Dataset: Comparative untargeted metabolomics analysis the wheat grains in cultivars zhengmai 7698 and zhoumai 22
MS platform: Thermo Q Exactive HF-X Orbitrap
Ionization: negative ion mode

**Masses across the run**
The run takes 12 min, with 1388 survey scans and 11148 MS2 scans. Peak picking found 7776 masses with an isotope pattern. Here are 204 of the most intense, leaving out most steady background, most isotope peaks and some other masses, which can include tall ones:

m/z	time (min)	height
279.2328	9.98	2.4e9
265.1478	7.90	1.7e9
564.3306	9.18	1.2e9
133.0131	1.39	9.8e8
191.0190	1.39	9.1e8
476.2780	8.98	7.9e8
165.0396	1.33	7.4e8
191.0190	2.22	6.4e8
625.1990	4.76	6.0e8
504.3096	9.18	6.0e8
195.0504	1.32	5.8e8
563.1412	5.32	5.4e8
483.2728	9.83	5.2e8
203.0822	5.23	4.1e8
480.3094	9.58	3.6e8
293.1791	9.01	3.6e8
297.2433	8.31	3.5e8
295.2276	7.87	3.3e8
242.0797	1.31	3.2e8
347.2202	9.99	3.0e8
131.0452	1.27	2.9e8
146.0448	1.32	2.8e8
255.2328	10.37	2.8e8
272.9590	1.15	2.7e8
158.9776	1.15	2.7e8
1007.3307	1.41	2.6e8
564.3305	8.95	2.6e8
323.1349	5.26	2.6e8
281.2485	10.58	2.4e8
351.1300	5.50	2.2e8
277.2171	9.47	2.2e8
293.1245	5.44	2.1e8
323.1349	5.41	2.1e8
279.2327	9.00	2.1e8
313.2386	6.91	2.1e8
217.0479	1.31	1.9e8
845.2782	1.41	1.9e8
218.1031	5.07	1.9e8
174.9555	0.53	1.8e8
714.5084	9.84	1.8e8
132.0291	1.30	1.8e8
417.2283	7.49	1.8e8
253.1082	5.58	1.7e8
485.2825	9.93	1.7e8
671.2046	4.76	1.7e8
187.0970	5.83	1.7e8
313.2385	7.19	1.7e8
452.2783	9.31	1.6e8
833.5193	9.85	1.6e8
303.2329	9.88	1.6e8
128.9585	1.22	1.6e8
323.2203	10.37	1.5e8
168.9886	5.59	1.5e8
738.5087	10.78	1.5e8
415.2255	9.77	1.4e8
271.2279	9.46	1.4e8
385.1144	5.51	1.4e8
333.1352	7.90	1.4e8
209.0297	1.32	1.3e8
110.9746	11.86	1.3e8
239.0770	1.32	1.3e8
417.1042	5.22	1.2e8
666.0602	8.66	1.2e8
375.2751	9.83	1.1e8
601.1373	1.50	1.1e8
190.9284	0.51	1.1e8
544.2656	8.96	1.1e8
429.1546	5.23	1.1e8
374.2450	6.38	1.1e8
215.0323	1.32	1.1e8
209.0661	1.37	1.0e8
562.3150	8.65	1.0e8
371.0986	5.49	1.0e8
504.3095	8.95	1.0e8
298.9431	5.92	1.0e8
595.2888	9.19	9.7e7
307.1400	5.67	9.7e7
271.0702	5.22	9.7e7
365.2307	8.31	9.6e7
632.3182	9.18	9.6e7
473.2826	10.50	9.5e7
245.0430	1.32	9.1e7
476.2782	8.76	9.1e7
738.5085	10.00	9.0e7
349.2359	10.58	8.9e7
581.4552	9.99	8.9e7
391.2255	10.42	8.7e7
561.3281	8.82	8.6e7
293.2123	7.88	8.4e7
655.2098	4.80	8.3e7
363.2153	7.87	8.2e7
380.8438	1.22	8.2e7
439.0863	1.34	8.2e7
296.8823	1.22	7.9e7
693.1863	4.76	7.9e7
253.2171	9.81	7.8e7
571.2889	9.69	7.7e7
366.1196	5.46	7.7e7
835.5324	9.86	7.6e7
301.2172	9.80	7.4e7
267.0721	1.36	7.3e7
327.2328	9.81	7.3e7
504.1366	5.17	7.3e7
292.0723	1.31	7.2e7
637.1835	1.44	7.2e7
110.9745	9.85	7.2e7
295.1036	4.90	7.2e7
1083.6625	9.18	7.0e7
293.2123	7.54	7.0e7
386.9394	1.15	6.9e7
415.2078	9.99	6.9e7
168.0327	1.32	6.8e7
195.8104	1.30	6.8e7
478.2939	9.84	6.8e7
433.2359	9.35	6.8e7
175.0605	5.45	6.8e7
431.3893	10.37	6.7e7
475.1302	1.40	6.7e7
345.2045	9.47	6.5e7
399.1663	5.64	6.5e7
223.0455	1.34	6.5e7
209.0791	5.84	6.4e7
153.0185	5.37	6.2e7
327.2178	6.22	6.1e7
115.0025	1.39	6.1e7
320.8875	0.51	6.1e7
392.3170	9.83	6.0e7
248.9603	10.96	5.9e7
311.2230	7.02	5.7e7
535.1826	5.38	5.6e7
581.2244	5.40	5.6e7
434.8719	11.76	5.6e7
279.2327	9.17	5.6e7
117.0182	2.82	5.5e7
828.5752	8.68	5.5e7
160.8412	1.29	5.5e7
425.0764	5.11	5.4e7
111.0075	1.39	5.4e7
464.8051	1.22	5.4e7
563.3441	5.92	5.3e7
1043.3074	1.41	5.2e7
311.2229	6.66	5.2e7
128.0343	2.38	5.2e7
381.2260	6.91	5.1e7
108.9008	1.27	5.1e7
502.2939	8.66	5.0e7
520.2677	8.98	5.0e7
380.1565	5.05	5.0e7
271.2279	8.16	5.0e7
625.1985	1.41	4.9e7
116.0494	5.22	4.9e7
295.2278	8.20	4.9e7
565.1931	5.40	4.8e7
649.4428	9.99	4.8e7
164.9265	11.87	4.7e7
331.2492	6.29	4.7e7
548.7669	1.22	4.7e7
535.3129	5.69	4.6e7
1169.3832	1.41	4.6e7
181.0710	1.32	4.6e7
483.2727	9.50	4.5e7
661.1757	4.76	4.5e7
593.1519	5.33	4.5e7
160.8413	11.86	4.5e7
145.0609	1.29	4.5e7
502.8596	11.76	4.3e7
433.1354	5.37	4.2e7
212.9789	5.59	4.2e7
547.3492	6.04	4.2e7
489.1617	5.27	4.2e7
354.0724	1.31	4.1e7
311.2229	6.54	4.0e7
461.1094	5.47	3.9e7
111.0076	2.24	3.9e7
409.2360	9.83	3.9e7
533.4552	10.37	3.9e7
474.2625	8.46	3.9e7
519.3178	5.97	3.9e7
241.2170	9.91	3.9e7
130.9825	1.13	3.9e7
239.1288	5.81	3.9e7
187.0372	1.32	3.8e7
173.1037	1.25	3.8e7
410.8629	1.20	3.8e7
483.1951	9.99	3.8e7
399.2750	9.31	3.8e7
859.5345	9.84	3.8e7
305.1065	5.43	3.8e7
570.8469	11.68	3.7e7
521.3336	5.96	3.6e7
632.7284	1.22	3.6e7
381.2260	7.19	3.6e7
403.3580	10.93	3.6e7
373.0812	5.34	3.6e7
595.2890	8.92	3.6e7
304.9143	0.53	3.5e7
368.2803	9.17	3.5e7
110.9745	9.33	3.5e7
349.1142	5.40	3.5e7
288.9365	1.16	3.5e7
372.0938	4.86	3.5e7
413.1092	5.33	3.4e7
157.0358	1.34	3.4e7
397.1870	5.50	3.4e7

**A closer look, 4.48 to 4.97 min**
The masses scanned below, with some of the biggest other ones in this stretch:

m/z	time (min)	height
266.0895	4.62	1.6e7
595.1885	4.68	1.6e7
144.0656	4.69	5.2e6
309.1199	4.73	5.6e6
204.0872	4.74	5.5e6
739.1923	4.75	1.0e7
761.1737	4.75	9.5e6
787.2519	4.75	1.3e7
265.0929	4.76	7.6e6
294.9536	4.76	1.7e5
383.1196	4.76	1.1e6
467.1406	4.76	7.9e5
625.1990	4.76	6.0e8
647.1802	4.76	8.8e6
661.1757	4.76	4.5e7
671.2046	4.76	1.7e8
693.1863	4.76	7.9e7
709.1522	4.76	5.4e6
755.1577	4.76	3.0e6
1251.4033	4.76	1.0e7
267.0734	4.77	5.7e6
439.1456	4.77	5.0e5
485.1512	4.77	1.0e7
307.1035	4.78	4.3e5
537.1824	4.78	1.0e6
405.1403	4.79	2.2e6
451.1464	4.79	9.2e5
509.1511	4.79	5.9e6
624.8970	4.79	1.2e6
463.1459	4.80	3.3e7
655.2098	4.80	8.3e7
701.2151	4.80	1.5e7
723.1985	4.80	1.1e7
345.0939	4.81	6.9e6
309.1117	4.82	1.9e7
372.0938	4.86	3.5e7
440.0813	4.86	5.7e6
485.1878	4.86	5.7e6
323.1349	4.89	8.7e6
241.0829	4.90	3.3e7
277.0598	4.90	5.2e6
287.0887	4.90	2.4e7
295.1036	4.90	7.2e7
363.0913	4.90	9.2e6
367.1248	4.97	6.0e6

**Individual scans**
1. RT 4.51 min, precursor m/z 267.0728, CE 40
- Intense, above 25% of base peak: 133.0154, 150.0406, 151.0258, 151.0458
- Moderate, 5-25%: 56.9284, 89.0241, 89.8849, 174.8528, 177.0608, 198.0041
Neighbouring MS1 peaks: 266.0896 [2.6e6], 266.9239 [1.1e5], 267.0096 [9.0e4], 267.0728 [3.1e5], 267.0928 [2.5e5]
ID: Best ion formula, uncertain: C10H11N4O5-. Estimated probability 0.78. The spectrum may be mixed.
Fragment ions: 89.0241 = C3H5O3- | 150.0406 = C4H8NO5- | 151.0258 = C5H3N4O2-

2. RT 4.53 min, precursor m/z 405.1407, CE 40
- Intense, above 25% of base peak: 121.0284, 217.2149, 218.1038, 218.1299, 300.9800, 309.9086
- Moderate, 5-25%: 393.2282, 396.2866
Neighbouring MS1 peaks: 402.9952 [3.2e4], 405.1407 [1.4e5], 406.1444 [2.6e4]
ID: The ion is C17H25O11-. This scan alone may not settle the call. Much of the strong signal is not assigned to this ion.

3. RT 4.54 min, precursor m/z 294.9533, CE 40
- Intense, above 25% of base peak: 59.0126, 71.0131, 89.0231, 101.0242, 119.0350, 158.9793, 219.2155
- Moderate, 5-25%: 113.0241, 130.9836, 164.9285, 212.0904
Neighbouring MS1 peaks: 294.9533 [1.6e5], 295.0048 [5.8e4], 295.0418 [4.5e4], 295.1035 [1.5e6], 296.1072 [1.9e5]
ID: No annotation. The spectrum may be mixed.

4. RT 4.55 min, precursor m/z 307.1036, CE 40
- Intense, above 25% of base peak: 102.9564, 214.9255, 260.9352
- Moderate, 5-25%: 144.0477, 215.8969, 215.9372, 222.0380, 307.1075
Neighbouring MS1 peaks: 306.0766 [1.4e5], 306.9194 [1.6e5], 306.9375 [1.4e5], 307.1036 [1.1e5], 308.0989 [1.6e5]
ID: Best ion formula, uncertain: C12H19O9-. Another ion of the same compound would help confirm this. Much of the strong signal is not assigned to this ion. The spectrum may be mixed.

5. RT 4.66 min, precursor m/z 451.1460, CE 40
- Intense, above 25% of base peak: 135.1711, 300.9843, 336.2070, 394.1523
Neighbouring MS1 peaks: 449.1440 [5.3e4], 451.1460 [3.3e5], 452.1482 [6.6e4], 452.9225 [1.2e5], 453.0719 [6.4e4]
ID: Best ion formula, uncertain: C18H27O13-. Another ion of the same compound would help confirm this. Much of the strong signal is not assigned to this ion.

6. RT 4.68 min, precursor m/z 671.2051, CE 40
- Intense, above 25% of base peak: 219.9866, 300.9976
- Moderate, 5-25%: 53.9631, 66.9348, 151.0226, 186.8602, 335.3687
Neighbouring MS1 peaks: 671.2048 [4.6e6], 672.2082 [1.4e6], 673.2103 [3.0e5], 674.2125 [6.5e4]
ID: The ion is C26H39O20-. Another ion of the same compound would help confirm this.

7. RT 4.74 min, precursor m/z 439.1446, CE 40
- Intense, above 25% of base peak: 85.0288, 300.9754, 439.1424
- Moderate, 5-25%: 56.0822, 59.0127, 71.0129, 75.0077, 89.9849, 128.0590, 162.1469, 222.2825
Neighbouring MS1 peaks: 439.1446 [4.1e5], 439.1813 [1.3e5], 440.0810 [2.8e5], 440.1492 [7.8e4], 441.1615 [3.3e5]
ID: Best ion formula, uncertain: C17H27O13-. Another ion of the same compound would help confirm this.

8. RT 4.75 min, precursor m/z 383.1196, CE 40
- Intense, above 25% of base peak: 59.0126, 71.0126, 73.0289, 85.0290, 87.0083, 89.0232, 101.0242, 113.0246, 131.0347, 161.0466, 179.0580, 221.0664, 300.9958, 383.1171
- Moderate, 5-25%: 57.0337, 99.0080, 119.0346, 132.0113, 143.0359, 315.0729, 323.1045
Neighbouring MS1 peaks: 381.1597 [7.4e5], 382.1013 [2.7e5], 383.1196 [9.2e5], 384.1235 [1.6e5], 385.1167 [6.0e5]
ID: The ion is C14H23O12-. Estimated probability 0.99. Class: Organooxygen compounds.
Fragment ions: 57.0337 = C3H5O- | 59.0126 = C2H3O2- | 71.0126 = C3H3O2- | 73.0289 = C3H5O2- | 85.0290 = C4H5O2- | 87.0083 = C3H3O3- | 89.0232 = C3H5O3- | 99.0080 = C4H3O3- | 101.0242 = C4H5O3- | 113.0246 = C5H5O3- | 119.0346 = C4H7O4- | 131.0347 = C5H7O4- | 383.1171 = C14H23O12- (precursor)

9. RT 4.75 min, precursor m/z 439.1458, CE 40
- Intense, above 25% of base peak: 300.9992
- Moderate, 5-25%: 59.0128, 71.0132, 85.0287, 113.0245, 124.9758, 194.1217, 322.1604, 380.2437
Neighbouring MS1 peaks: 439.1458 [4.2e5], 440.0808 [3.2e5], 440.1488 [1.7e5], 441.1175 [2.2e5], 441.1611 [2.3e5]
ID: Unknown.

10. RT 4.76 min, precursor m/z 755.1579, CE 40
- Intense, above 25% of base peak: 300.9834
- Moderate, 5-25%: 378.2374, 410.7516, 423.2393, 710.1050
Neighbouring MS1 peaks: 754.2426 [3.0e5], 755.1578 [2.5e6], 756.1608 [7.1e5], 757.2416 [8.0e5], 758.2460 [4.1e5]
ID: Precursor ion composition C24H29F2N8O18-; no structure assigned.
Fragment ions: 710.1050 = C23H24F2N6O18-•

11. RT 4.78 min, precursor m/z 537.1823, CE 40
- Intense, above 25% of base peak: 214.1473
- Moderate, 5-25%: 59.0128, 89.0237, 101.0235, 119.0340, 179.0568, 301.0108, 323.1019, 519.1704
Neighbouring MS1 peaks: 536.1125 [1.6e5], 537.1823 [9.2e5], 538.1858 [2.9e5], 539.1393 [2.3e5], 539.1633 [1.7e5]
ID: Level 4: C22H24F3N8O5-.
Fragment ions: 59.0128 = C2H3O2- | 89.0237 = C3H5O3- | 101.0235 = C4H5O3- | 119.0340 = C4H7O4- | 519.1704 = C22H22F3N8O4-

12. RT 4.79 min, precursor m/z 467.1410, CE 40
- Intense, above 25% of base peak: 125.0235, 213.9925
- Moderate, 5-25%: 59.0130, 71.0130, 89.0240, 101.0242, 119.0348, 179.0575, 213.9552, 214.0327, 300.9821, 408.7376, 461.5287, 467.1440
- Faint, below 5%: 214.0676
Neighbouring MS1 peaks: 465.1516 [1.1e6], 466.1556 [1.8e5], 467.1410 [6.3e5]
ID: The ion is C18H27O14-. Estimated probability 0.99.
Fragment ions: 59.0130 = C2H3O2- | 71.0130 = C3H3O2- | 89.0240 = C3H5O3- | 101.0242 = C4H5O3- | 119.0348 = C4H7O4- | 125.0235 = C6H5O3-

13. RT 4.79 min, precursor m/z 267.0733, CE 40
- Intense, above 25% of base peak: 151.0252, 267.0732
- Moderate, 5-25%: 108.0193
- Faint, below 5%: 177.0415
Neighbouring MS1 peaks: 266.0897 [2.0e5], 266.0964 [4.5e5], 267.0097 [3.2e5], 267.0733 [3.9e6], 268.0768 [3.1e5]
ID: The ion is C10H11N4O5-. Estimated probability 1.00. Class: Purine nucleosides.
Fragment ions: 108.0193 = C4H2N3O- | 151.0252 = C5H3N4O2- | 177.0415 = C7H5N4O2- | 267.0732 = C10H11N4O5- (precursor)

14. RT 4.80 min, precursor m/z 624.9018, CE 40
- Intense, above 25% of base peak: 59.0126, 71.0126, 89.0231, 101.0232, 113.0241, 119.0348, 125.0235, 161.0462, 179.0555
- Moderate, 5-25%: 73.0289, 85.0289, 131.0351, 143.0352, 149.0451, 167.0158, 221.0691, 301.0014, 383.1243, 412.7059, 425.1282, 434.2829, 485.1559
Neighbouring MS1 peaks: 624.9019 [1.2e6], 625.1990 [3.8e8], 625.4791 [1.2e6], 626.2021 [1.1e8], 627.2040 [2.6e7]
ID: Unknown. The spectrum may be mixed.

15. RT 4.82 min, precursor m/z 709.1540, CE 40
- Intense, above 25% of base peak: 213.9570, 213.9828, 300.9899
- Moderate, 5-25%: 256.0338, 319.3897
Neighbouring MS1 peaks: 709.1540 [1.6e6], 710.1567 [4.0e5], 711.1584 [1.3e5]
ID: Tentative formulas, best first: C21H33N4O23-, score 0.11.

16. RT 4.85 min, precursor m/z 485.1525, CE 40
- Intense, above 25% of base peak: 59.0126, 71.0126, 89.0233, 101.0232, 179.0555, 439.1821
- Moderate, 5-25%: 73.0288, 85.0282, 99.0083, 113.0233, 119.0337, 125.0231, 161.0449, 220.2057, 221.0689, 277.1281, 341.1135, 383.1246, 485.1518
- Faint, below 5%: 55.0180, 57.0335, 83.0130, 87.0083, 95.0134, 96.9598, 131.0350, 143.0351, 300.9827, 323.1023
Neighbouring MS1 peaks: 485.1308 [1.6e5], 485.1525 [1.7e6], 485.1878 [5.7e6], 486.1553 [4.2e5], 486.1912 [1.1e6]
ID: Unknown. The spectrum may be mixed.

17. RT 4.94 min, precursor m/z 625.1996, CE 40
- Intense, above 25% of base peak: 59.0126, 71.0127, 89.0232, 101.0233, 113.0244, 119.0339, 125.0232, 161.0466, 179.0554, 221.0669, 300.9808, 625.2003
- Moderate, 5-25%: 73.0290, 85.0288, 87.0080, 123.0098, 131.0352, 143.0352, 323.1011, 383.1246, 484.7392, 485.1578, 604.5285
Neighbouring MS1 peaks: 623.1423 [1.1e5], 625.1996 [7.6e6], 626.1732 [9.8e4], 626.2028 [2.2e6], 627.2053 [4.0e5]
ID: This mass peaks at the same time as that of scan 6, and together they fit one molecule, C25H38O18, as [M+HCOO]- there and [M-H]- here. Without that clue: No annotation.

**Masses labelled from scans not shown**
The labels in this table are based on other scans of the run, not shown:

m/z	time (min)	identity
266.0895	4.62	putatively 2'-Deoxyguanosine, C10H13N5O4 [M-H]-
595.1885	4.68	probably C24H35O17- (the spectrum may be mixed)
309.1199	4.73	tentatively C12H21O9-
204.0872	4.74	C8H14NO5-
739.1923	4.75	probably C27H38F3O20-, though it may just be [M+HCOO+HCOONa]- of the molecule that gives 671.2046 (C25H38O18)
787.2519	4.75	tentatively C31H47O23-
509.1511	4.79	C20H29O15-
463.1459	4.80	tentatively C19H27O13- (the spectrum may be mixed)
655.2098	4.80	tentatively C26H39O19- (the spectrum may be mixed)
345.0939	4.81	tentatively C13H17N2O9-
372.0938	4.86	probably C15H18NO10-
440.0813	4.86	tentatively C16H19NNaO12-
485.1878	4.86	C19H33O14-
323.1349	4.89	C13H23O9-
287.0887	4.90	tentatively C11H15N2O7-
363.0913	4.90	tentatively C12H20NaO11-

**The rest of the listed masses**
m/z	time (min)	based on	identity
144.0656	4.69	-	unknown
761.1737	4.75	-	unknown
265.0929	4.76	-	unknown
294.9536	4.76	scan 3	unknown
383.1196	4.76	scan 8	C14H23O12-
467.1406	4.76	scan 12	C18H27O14-
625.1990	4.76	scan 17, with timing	probably [M-H]- of the molecule that gives 671.2046 (C25H38O18)
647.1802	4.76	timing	probably [M+Na-2H]- of the molecule that gives 671.2046 (C25H38O18)
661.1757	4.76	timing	probably [M+Cl]- of the molecule that gives 671.2046 (C25H38O18)
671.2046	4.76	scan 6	probably C26H39O20-, which with 625.1990, 661.1757, 647.1802, 693.1863 and 1251.4033 fits [M+HCOO]- of C25H38O18
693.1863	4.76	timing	probably [M-H+HCOONa]- of the molecule that gives 671.2046 (C25H38O18)
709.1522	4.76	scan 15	unknown
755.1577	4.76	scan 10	C24H29F2N8O18-
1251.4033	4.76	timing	probably [2M-H]- of the molecule that gives 671.2046 (C25H38O18)
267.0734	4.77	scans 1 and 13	tentatively C10H11N4O5- (the spectrum may be mixed)
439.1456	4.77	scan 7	tentatively C17H27O13-
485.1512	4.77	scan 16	unknown
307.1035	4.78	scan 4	tentatively C12H19O9- (the spectrum may be mixed)
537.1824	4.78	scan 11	C22H24F3N8O5-
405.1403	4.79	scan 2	probably C17H25O11- (the spectrum may be mixed)
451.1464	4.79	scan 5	tentatively C18H27O13- (the spectrum may be mixed)
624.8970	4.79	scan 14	unknown
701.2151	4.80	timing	probably [M+HCOO]- of the molecule that gives 655.2098 (tentatively C26H40O19)
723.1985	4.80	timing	probably [M-H+HCOONa]- of the molecule that gives 655.2098 (tentatively C26H40O19)
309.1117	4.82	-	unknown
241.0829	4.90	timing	probably [M-H]- of the molecule that gives 287.0887 (tentatively C10H14N2O5)
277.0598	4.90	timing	probably [M+Cl]- of the molecule that gives 287.0887 (tentatively C10H14N2O5)
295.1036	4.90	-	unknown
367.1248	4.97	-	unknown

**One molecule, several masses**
- At 4.76 min, 6 masses probably come from one molecule, C25H38O18: 671.2046 [M+HCOO]-, 625.1990 [M-H]-, 661.1757 [M+Cl]-, 647.1802 [M+Na-2H]-, 693.1863 [M-H+HCOONa]- and 1251.4033 [2M-H]-.
- At 4.80 min, 3 masses probably come from one molecule, C26H40O19: 655.2098 [M-H]-, 701.2151 [M+HCOO]- and 723.1985 [M-H+HCOONa]-.
- At 4.90 min, 3 masses probably come from one molecule, C10H14N2O5: 287.0887 [M+HCOO]-, 241.0829 [M-H]- and 277.0598 [M+Cl]-.